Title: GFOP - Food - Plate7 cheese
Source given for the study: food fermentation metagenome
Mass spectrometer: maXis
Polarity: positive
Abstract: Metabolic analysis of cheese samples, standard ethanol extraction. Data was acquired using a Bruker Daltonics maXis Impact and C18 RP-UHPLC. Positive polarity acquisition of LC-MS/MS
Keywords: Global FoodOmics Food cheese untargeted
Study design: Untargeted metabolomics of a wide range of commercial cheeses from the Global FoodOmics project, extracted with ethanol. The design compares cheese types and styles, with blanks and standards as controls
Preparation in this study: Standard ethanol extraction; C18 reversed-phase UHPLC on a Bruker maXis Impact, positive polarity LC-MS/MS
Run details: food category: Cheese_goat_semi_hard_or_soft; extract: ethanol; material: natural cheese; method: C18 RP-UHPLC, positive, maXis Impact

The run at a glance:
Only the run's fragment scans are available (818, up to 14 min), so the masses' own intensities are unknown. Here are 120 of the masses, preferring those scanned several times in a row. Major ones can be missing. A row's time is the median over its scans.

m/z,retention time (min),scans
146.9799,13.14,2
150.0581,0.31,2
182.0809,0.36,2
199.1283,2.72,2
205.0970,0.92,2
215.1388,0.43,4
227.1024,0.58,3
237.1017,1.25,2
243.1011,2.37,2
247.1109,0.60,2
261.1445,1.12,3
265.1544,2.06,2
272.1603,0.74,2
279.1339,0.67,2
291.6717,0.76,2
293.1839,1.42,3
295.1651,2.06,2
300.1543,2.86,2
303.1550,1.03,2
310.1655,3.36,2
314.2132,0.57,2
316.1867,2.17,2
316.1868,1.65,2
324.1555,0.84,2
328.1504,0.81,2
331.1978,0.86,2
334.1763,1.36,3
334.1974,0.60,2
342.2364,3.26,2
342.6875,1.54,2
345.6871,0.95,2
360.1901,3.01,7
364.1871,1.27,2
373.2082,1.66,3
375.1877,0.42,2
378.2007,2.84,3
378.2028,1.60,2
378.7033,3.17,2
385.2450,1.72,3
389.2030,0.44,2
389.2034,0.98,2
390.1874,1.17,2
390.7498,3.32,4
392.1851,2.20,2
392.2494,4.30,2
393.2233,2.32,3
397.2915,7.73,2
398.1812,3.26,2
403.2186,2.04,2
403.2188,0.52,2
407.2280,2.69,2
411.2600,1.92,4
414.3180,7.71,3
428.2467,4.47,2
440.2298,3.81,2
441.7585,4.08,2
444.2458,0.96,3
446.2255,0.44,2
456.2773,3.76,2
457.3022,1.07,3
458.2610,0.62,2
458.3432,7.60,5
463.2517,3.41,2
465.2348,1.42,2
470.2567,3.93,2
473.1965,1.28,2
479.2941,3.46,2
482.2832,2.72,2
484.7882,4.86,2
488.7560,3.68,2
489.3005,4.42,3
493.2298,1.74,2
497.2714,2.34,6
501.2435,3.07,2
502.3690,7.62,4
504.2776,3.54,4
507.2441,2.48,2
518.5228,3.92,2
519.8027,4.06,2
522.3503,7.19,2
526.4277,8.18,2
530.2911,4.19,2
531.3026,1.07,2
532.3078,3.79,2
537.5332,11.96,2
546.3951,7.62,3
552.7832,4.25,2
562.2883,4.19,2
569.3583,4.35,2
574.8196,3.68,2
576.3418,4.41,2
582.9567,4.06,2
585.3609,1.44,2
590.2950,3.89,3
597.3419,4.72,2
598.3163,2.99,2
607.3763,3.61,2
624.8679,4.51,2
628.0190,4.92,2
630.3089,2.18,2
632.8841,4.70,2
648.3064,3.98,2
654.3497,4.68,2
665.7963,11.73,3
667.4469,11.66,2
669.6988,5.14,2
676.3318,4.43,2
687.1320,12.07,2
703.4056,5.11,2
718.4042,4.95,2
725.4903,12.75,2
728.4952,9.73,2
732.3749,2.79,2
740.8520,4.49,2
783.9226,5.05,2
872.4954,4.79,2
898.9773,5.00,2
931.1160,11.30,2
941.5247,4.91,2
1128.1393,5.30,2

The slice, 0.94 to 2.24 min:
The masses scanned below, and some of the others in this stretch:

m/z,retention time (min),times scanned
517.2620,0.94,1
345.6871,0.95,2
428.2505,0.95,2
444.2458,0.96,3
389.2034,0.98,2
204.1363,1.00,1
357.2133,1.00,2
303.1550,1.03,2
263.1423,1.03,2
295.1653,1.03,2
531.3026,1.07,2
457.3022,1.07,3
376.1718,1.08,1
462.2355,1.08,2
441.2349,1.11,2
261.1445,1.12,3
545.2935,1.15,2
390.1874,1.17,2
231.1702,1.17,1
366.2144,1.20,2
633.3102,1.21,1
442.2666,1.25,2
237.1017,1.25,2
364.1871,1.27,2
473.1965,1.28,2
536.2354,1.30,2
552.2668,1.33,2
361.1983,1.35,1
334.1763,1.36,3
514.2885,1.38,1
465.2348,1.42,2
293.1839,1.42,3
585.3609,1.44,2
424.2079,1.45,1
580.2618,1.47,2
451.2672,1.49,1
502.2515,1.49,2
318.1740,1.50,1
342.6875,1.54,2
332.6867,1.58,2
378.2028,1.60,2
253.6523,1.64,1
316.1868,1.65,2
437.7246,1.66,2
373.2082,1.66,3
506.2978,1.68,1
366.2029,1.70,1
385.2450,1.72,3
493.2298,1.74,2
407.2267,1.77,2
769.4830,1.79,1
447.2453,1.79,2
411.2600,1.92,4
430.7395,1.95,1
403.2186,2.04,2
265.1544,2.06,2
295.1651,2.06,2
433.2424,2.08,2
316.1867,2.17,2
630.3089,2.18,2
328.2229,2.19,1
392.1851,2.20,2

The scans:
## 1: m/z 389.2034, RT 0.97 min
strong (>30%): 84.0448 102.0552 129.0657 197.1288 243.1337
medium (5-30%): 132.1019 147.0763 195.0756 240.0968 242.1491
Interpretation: [M+H]+ of C16H28N4O7; a weak lead is Glu-Gln-Leu, CC(C)CC(NC(=O)C(CCC(N)=O)NC(=O)C(N)CCC(=O)O)C(=O)O or something close to it. Class: Carboxylic acids and derivatives.
Candidates for C16H28N4O7 [M+H]+, with the chance of each:
- Glu-Gln-Leu, CC(C)CC(NC(=O)C(CCC(N)=O)NC(=O)C(N)CCC(=O)O)C(=O)O: 0.24
- Glu-Gln-Ile, CCC(C)C(NC(=O)C(CCC(N)=O)NC(=O)C(N)CCC(=O)O)C(=O)O: 0.06
- Gln-Glu-Leu, CC(C)CC(NC(=O)C(CCC(=O)O)NC(=O)C(N)CCC(N)=O)C(=O)O: 0.03
- other: 0.67
Peak assignments:
- 243.1337: C11H19N2O4+
- 242.1491: C11H20N3O3+
- 240.0968: C10H14N3O4+
- 197.1288: C10H17N2O2+
- 195.0756: C9H11N2O3+
- 147.0763: C5H11N2O3+
- 132.1019: C6H14NO2+
- 129.0657: C5H9N2O2+
- 102.0552: C4H8NO2+
- 84.0448: C4H6NO+

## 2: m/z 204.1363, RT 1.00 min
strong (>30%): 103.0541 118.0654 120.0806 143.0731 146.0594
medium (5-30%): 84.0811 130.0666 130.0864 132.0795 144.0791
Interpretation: Fragments with one fitting formula: 146.0594 C9H8NO+, 130.0864 C6H12NO2+, 120.0806 C8H10N+, 103.0541 C8H7+, 84.0811 C5H10N+. Often a marker: 120.0806 (phenylalanine immonium), 84.0811 (lysine or pipecolate immonium); isomers are possible.

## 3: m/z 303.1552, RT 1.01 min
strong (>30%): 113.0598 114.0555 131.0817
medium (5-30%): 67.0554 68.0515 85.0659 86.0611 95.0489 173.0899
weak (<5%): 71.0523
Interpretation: Likely CC(=O)NC(CCCN(O)C(=O)C=C(C)CCO)C(=O)O (C13H22N2O6, [M+H]+).
Candidates for C13H22N2O6 [M+H]+, with the chance of each:
- CC(=O)NC(CCCN(O)C(=O)C=C(C)CCO)C(=O)O: 0.74
- other: 0.26
Peak assignments:
- 131.0817: C5H11N2O2+
- 114.0555: C5H8NO2+
- 113.0598: C6H9O2+ (*C(=O)C=C(C)CCO)
- 95.0489: C6H7O+

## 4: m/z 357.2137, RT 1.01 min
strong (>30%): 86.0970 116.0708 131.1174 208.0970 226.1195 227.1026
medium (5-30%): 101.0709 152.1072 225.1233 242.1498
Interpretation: [M+H]+ of C16H28N4O5; a weak lead is Ile-Gln-Pro, CCC(C)C(N)C(=O)NC(CCC(N)=O)C(=O)N1CCCC1C(=O)O or something close to it. Class: Carboxylic acids and derivatives.
Peak assignments:
- 242.1498: C11H20N3O3+
- 227.1026: C10H15N2O4+
- 226.1195: C12H18O4+•
- 225.1233: C11H17N2O3+
- 208.0970: C11H14NO3+
- 152.1072: C9H14NO+
- 131.1174: C6H15N2O+
- 116.0708: C5H10NO2+
- 101.0709: C4H9N2O+
- 86.0970: C5H12N+

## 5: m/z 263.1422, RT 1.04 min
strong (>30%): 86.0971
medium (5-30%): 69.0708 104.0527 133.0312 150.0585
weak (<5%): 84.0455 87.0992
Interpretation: Likely formula C11H22N2O3S ([M+H]+, ion C11H23N2O3S+). Class: Carboxylic acids and derivatives.
Candidates for C11H22N2O3S [M+H]+, with the chance of each:
- Leu-met, CSCCC(NC(=O)C(N)CC(C)C)C(=O)O: 0.17
- H-Ile-Met-OH, CCC(C)C(N)C(=O)NC(CCSC)C(=O)O: 0.07
- other: 0.76
Peak assignments:
- 150.0585: C5H12NO2S+
- 133.0312: C5H9O2S+
- 104.0527: C4H10NS+
- 86.0971: C5H12N+

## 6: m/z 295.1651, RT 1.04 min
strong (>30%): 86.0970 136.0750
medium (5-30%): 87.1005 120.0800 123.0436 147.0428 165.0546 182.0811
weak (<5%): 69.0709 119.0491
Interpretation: [M+H]+ of C15H22N2O4; a weak lead is H-Leu-Tyr-OH, CC(C)CC(N)C(=O)NC(Cc1ccc(O)cc1)C(=O)O or something close to it. Class: Carboxylic acids and derivatives.
Peak assignments:
- 182.0811: C9H12NO3+
- 165.0546: C9H9O3+
- 147.0428: C9H7O2+
- 136.0750: C8H10NO+
- 123.0436: C7H7O2+
- 120.0800: C8H10N+
- 119.0491: C8H7O+
- 86.0970: C5H12N+

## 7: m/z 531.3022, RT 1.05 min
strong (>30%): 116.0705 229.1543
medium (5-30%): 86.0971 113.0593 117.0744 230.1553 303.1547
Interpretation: Fragments with one fitting formula: 116.0705 C5H10NO2+, 113.0593 C6H9O2+. Tentative formulas, best first: C24H43N4O9+ 0.17.

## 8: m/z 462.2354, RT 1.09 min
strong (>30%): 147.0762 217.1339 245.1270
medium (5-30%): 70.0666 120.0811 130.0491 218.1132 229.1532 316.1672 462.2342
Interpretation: Likely metal adduct ion.

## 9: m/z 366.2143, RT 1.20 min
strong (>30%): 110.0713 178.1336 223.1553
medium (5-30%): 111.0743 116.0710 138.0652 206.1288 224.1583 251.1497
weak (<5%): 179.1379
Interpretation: [M+H]+ of C17H27N5O4; a weak lead is CC(C)CC(NC(=O)C(N)Cc1cnc[nH]1)C(=O)N1CCCC1C(=O)O or something close to it. Class: Carboxylic acids and derivatives.
Candidates for C17H27N5O4 [M+H]+, with the chance of each:
- CC(C)CC(NC(=O)C(N)Cc1cnc[nH]1)C(=O)N1CCCC1C(=O)O: 0.26
- CCC(C)C(NC(=O)C(N)Cc1cnc[nH]1)C(=O)N1CCCC1C(=O)O: 0.16
- other: 0.58
Peak assignments:
- 251.1497: C12H19N4O2+
- 223.1553: C11H19N4O+
- 206.1288: C11H16N3O+
- 178.1336: C10H16N3+
- 138.0652: C6H8N3O+
- 116.0710: C5H10NO2+
- 110.0713: C5H8N3+

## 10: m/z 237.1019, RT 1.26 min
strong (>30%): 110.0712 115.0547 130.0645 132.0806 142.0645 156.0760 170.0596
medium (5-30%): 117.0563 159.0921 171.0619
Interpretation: Fragments with one fitting formula: 142.0645 C10H8N+, 130.0645 C9H8N+. Often a marker: 130.0645 (indole methylene); isomers are possible.

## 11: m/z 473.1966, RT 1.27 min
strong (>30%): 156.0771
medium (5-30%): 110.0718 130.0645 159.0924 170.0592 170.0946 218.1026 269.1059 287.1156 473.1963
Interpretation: Likely CSCCC(NC(=O)C(N)Cc1c[nH]c2ccccc12)C(=O)NC(Cc1cnc[nH]1)C(=O)O or a close isomer (C22H28N6O4S, [M+H]+). Class: Carboxylic acids and derivatives.
Peak assignments:
- 473.1963: precursor
- 287.1156: C16H17NO4+•
- 218.1026: C10H12N5O+
- 156.0771: C6H10N3O2+
- 130.0645: C9H8N+
- 110.0718: C5H8N3+

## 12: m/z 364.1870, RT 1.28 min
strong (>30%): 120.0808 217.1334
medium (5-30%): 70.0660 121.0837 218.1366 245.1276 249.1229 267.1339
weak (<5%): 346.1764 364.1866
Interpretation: [M+H]+ of C18H25N3O5; a weak lead is Pro-Phe-Thr, CC(O)C(NC(=O)C(Cc1ccccc1)NC(=O)C1CCCN1)C(=O)O or something close to it.
Candidates for C18H25N3O5 [M+H]+, with the chance of each:
- Pro-Phe-Thr, CC(O)C(NC(=O)C(Cc1ccccc1)NC(=O)C1CCCN1)C(=O)O: 0.38
- other: 0.62
Peak assignments:
- 364.1866: precursor
- 267.1339: C13H19N2O4+ (C5H7NO lost)
- 249.1229: C13H17N2O3+
- 245.1276: C14H17N2O2+
- 217.1334: C13H17N2O+
- 120.0808: C8H10N+

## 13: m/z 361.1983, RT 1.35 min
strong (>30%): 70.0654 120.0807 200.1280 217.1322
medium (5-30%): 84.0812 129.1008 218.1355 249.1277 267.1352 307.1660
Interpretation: Fragments with one fitting formula: 120.0807 C8H10N+, 70.0654 C4H8N+. Often a marker: 120.0807 (phenylalanine immonium), 70.0654 (proline immonium); isomers are possible.

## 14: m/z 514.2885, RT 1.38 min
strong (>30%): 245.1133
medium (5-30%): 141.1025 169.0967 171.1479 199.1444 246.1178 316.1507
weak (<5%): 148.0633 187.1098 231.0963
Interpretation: Fragments with one fitting formula: 169.0967 C8H13N2O2+, 141.1025 C7H13N2O+.

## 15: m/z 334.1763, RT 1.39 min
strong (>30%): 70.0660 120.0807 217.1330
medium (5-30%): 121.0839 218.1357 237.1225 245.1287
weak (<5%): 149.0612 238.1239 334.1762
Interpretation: [M+H]+ of C17H23N3O4; a weak lead is Pro-Phe-Ala, CC(NC(=O)C(Cc1ccccc1)NC(=O)C1CCCN1)C(=O)O or something close to it.
Candidates for C17H23N3O4 [M+H]+, with the chance of each:
- Pro-Phe-Ala, CC(NC(=O)C(Cc1ccccc1)NC(=O)C1CCCN1)C(=O)O: 0.39
- other: 0.61
Peak assignments:
- 334.1762: precursor
- 245.1287: C14H17N2O2+ (C3H7NO2 lost)
- 237.1225: C12H17N2O3+ (C5H7NO lost)
- 217.1330: C13H17N2O+
- 120.0807: C8H10N+

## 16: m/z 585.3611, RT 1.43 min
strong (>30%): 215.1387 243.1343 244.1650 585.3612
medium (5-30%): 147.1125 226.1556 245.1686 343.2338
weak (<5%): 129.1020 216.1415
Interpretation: [M+H]+ of C27H48N6O8; a weak lead is CCC(C)C(NC(=O)C(N)CCC(=O)O)C(=O)NC(C(=O)N1CCCC1C(=O)NC(CCCCN)C(=O)O)C(C)C or something close to it. Class: Polypeptides.
Candidates for C27H48N6O8 [M+H]+, with the chance of each:
- CCC(C)C(NC(=O)C(N)CCC(=O)O)C(=O)NC(C(=O)N1CCCC1C(=O)NC(CCCCN)C(=O)O)C(C)C: 0.21
- other: 0.79
Peak assignments:
- 585.3612: precursor
- 343.2338: C16H31N4O4+
- 244.1650: C11H22N3O3+
- 215.1387: C10H19N2O3+
- 147.1125: C6H15N2O2+
- 129.1020: C6H13N2O+

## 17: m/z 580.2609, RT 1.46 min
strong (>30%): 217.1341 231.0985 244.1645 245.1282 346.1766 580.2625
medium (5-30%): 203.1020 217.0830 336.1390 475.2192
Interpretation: No confident match or formula.

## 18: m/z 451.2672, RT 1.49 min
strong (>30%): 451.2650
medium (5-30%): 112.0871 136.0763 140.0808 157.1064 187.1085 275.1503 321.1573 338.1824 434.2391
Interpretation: [M+H]+ of C21H34N6O5; a weak lead is Arg-Tyr-Ile, CCC(C)C(NC(=O)C(Cc1ccc(O)cc1)NC(=O)C(N)CCCN=C(N)N)C(=O)O or something close to it.
Peak assignments:
- 451.2650: precursor
- 434.2391: C21H32N5O5+ (NH3 lost)
- 338.1824: C15H24N5O4+
- 275.1503: C14H19N4O2+
- 140.0808: C6H10N3O+
- 136.0763: C8H10NO+
- 112.0871: C5H10N3+

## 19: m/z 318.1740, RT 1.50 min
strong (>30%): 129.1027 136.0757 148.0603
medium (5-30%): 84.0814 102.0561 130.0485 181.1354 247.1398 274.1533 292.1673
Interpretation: Fragments with one fitting formula: 148.0603 C5H10NO4+.

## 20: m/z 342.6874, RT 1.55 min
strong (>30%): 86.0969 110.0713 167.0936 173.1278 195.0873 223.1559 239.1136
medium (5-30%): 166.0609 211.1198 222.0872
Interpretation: Fragments with one fitting formula: 110.0713 C5H8N3+. Often a marker: 110.0713 (histidine immonium); isomers are possible.

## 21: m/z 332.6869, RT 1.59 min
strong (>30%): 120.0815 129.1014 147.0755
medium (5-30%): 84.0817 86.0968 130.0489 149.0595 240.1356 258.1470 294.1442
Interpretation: Fragments with one fitting formula: 86.0968 C5H12N+. Often a marker: 86.0968 (leucine or isoleucine immonium); isomers are possible.

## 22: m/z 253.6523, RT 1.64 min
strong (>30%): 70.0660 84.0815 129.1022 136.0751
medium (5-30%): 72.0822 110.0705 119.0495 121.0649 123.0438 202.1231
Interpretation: Unknown.

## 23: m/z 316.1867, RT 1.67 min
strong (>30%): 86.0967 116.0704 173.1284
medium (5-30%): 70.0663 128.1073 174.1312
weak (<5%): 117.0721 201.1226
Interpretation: Likely formula C14H25N3O5 ([M+H]+, ion C14H26N3O5+). Class: Carboxylic acids and derivatives.
Candidates for C14H25N3O5 [M+H]+, with the chance of each:
- Ser-Ile-Pro, CCC(C)C(NC(=O)C(N)CO)C(=O)N1CCCC1C(=O)O: 0.22
- Ser-Leu-Pro, CC(C)CC(NC(=O)C(N)CO)C(=O)N1CCCC1C(=O)O: 0.17
- other: 0.61
Peak assignments:
- 201.1226: C9H17N2O3+
- 173.1284: C8H17N2O2+
- 128.1073: C7H14NO+
- 116.0704: C5H10NO2+
- 86.0967: C5H12N+

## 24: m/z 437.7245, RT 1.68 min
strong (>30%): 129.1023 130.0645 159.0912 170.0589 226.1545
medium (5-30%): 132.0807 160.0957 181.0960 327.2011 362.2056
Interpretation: Fragments with one fitting formula: 159.0912 C10H11N2+, 132.0807 C9H10N+, 130.0645 C9H8N+, 129.1023 C6H13N2O+. Often a marker: 159.0912 (tryptophan immonium), 130.0645 (indole methylene); isomers are possible.

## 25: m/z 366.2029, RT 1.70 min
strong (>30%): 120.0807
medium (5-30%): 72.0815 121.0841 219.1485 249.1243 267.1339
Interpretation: [M+H]+ of C18H27N3O5; a weak lead is Thr-Phe-Val, CC(C)C(NC(=O)C(Cc1ccccc1)NC(=O)C(N)C(C)O)C(=O)O or something close to it.
Peak assignments:
- 267.1339: C13H19N2O4+ (C5H9NO lost)
- 219.1485: C13H19N2O+
- 120.0807: C8H10N+
- 72.0815: C4H10N+

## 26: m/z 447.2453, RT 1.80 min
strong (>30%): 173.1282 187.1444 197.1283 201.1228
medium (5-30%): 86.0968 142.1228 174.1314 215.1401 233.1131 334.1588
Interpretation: Best ion formula, uncertain: C19H35N4O8+. This spectrum alone may not be enough to confirm it.
Peak assignments:
- 233.1131: C9H17N2O5+
- 201.1228: C9H17N2O3+
- 197.1283: C10H17N2O2+
- 187.1444: C9H19N2O2+
- 173.1282: C8H17N2O2+
- 142.1228: C8H16NO+
- 86.0968: C5H12N+

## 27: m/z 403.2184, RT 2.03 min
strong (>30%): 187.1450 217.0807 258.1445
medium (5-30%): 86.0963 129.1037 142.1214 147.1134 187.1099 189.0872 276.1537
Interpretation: Fragments with one fitting formula: 86.0963 C5H12N+. Often a marker: 86.0963 (leucine or isoleucine immonium); isomers are possible.

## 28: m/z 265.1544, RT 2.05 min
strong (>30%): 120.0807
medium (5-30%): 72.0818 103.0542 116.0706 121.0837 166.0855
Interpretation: Likely formula C14H20N2O3 ([M+H]+, ion C14H21N2O3+).
Candidates for C14H20N2O3 [M+H]+, with the chance of each:
- Valylphenylalanine, CC(C)C(N)C(=O)NC(Cc1ccccc1)C(=O)O: 0.10
- other: 0.90
Peak assignments:
- 166.0855: C9H12NO2+ (C5H9NO lost)
- 120.0807: C8H10N+
- 116.0706: C5H10NO2+
- 103.0542: C8H7+

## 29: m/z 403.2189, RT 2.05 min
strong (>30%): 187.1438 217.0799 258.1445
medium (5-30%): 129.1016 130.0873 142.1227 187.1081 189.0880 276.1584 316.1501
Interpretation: Fragments with one fitting formula: 142.1227 C8H16NO+, 129.1016 C6H13N2O+.

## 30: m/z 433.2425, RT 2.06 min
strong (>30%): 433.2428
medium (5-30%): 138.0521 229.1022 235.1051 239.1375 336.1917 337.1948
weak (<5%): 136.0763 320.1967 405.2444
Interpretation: [M+Na]+ of C20H34N4O5; a weak lead is CC(C)C(N)C(=O)NC(C(=O)N1CCCC1C(=O)N1CCCC1C(=O)O)C(C)C or something close to it. Class: Polypeptides.
Peak assignments:
- 433.2428: precursor
- 336.1917: C17H26N3O4+ (C3H8NNaO lost)
- 320.1967: C17H26N3O3+
- 235.1051: C10H16N2NaO3+
- 138.0521: C5H9NNaO2+
- 136.0763: C8H10NO+

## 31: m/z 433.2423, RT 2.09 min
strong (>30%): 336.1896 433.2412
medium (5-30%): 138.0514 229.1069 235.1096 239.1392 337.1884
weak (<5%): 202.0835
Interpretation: [M+Na]+ of C20H34N4O5; a weak lead is CC(C)C(N)C(=O)NC(C(=O)N1CCCC1C(=O)N1CCCC1C(=O)O)C(C)C or something close to it. Class: Polypeptides.
Peak assignments:
- 433.2412: precursor
- 336.1896: C15H27N3NaO4+ (C5H7NO lost)
- 239.1392: C12H19N2O3+
- 229.1069: C11H17O5+
- 202.0835: C10H13NNaO2+

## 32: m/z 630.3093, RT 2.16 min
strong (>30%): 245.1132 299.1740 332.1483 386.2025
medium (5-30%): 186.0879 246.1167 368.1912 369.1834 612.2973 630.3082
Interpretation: Precursor loses H2O to 612.2973.

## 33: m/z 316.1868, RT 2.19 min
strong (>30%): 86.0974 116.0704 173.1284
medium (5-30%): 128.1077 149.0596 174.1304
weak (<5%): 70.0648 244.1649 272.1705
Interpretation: Likely formula C14H25N3O5 ([M+H]+, ion C14H26N3O5+). Class: Carboxylic acids and derivatives.
Candidates for C14H25N3O5 [M+H]+, with the chance of each:
- Ser-Ile-Pro, CCC(C)C(NC(=O)C(N)CO)C(=O)N1CCCC1C(=O)O: 0.22
- Ser-Leu-Pro, CC(C)CC(NC(=O)C(N)CO)C(=O)N1CCCC1C(=O)O: 0.17
- other: 0.61
Peak assignments:
- 244.1649: C11H22N3O3+ (C3H4O2 lost)
- 173.1284: C8H17N2O2+
- 149.0596: C9H9O2+
- 128.1077: C7H14NO+
- 116.0704: C5H10NO2+
- 70.0648: C4H8N+

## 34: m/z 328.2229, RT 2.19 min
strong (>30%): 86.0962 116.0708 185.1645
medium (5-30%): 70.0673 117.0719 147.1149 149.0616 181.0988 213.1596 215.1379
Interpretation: Likely formula C16H29N3O4 ([M+H]+, ion C16H30N3O4+).
Candidates for C16H29N3O4 [M+H]+, with the chance of each:
- Ile-Val-Pro, CCC(C)C(N)C(=O)NC(C(=O)N1CCCC1C(=O)O)C(C)C: 0.10
- Val-Ile-Pro, CCC(C)C(NC(=O)C(N)C(C)C)C(=O)N1CCCC1C(=O)O: 0.08
- Leu-Val-Pro, CC(C)CC(N)C(=O)NC(C(=O)N1CCCC1C(=O)O)C(C)C: 0.06
- Val-Leu-Pro, CC(C)CC(NC(=O)C(N)C(C)C)C(=O)N1CCCC1C(=O)O: 0.04
- other: 0.72
Peak assignments:
- 215.1379: C10H19N2O3+
- 213.1596: C11H21N2O2+
- 185.1645: C10H21N2O+
- 116.0708: C5H10NO2+
- 86.0962: C5H12N+

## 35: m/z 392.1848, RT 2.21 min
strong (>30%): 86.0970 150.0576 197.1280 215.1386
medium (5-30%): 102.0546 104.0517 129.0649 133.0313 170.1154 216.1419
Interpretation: [M+H]+ of C16H29N3O6S; a weak lead is Ile-Glu-Met, CCC(C)C(N)C(=O)NC(CCC(=O)O)C(=O)NC(CCSC)C(=O)O or something close to it. Class: Polypeptides.
Peak assignments:
- 215.1386: C10H19N2O3+
- 197.1280: C10H17N2O2+
- 150.0576: C5H12NO2S+
- 133.0313: C5H9O2S+
- 129.0649: C5H9N2O2+
- 104.0517: C4H10NS+
- 102.0546: C4H8NO2+
- 86.0970: C5H12N+

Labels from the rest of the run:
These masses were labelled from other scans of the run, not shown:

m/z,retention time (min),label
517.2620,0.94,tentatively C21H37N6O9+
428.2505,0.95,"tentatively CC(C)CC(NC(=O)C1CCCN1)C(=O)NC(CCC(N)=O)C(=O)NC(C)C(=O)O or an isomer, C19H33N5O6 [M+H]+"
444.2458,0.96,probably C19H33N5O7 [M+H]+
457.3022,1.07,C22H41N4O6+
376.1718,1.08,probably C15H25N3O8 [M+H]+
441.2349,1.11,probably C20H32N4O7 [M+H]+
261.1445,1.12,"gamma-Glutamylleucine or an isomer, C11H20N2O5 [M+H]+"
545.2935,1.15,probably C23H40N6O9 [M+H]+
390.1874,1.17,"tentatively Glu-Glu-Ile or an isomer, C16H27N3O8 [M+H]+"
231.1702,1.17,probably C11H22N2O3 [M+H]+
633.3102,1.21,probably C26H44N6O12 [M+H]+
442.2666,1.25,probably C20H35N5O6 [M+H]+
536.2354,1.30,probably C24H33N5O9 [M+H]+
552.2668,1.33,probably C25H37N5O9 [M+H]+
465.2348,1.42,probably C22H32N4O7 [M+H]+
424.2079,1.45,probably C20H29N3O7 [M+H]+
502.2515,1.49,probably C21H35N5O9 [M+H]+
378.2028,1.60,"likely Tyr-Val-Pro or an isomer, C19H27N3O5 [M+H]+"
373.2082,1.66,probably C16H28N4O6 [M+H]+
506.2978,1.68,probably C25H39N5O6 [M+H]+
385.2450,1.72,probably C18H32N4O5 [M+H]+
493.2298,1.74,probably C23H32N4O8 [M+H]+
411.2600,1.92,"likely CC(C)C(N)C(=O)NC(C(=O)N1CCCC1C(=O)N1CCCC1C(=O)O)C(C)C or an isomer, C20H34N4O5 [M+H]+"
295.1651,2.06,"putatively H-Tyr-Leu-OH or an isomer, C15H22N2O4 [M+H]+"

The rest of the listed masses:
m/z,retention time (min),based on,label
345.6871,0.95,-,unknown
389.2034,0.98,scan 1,"tentatively Glu-Gln-Leu or an isomer, C16H28N4O7 [M+H]+"
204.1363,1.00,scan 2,unknown
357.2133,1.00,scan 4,"tentatively Ile-Gln-Pro or an isomer, C16H28N4O5 [M+H]+"
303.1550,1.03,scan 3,"likely CC(=O)NC(CCCN(O)C(=O)C=C(C)CCO)C(=O)O, C13H22N2O6 [M+H]+"
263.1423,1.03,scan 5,probably C11H22N2O3S [M+H]+
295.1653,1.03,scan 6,"tentatively H-Leu-Tyr-OH or an isomer, C15H22N2O4 [M+H]+"
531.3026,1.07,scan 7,unknown
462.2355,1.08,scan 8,probably a metal adduct ion
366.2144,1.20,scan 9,"tentatively CC(C)CC(NC(=O)C(N)Cc1cnc[nH]1)C(=O)N1CCCC1C(=O)O or an isomer, C17H27N5O4 [M+H]+"
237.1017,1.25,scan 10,unknown
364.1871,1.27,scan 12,"tentatively Pro-Phe-Thr or an isomer, C18H25N3O5 [M+H]+"
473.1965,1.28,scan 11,"likely CSCCC(NC(=O)C(N)Cc1c[nH]c2ccccc12)C(=O)NC(Cc1cnc[nH]1)C(=O)O or an isomer, C22H28N6O4S [M+H]+"
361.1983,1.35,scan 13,unknown
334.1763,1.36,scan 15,"tentatively Pro-Phe-Ala or an isomer, C17H23N3O4 [M+H]+"
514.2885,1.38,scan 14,unknown
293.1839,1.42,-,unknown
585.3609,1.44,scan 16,"tentatively CCC(C)C(NC(=O)C(N)CCC(=O)O)C(=O)NC(C(=O)N1CCCC1C(=O)NC(CCCCN)C(=O)O)C(C)C or an isomer, C27H48N6O8 [M+H]+"
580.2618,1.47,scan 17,unknown
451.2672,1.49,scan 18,"tentatively Arg-Tyr-Ile or an isomer, C21H34N6O5 [M+H]+"
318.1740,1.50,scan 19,unknown
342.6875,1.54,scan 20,unknown
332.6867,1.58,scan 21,unknown
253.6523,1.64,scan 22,unknown
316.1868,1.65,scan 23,probably C14H25N3O5 [M+H]+
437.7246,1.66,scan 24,unknown
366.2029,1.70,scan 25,"tentatively Thr-Phe-Val or an isomer, C18H27N3O5 [M+H]+"
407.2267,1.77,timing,probably [M+Na]+ of the molecule that gives 385.2450 (C18H32N4O5)
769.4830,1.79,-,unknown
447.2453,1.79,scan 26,tentatively C19H35N4O8+
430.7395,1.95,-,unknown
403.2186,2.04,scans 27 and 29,unknown
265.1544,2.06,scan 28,probably C14H20N2O3 [M+H]+
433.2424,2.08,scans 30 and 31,"tentatively CC(C)C(N)C(=O)NC(C(=O)N1CCCC1C(=O)N1CCCC1C(=O)O)C(C)C or an isomer, C20H34N4O5 [M+Na]+"
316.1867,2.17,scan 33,probably C14H25N3O5 [M+H]+
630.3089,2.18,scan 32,unknown
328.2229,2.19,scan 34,probably C16H29N3O4 [M+H]+
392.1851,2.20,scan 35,"tentatively Ile-Glu-Met or an isomer, C16H29N3O6S [M+H]+"

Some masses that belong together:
- At 1.72 min, 2 masses probably come from one molecule, C18H32N4O5: 385.2450 [M+H]+ and 407.2267 [M+Na]+.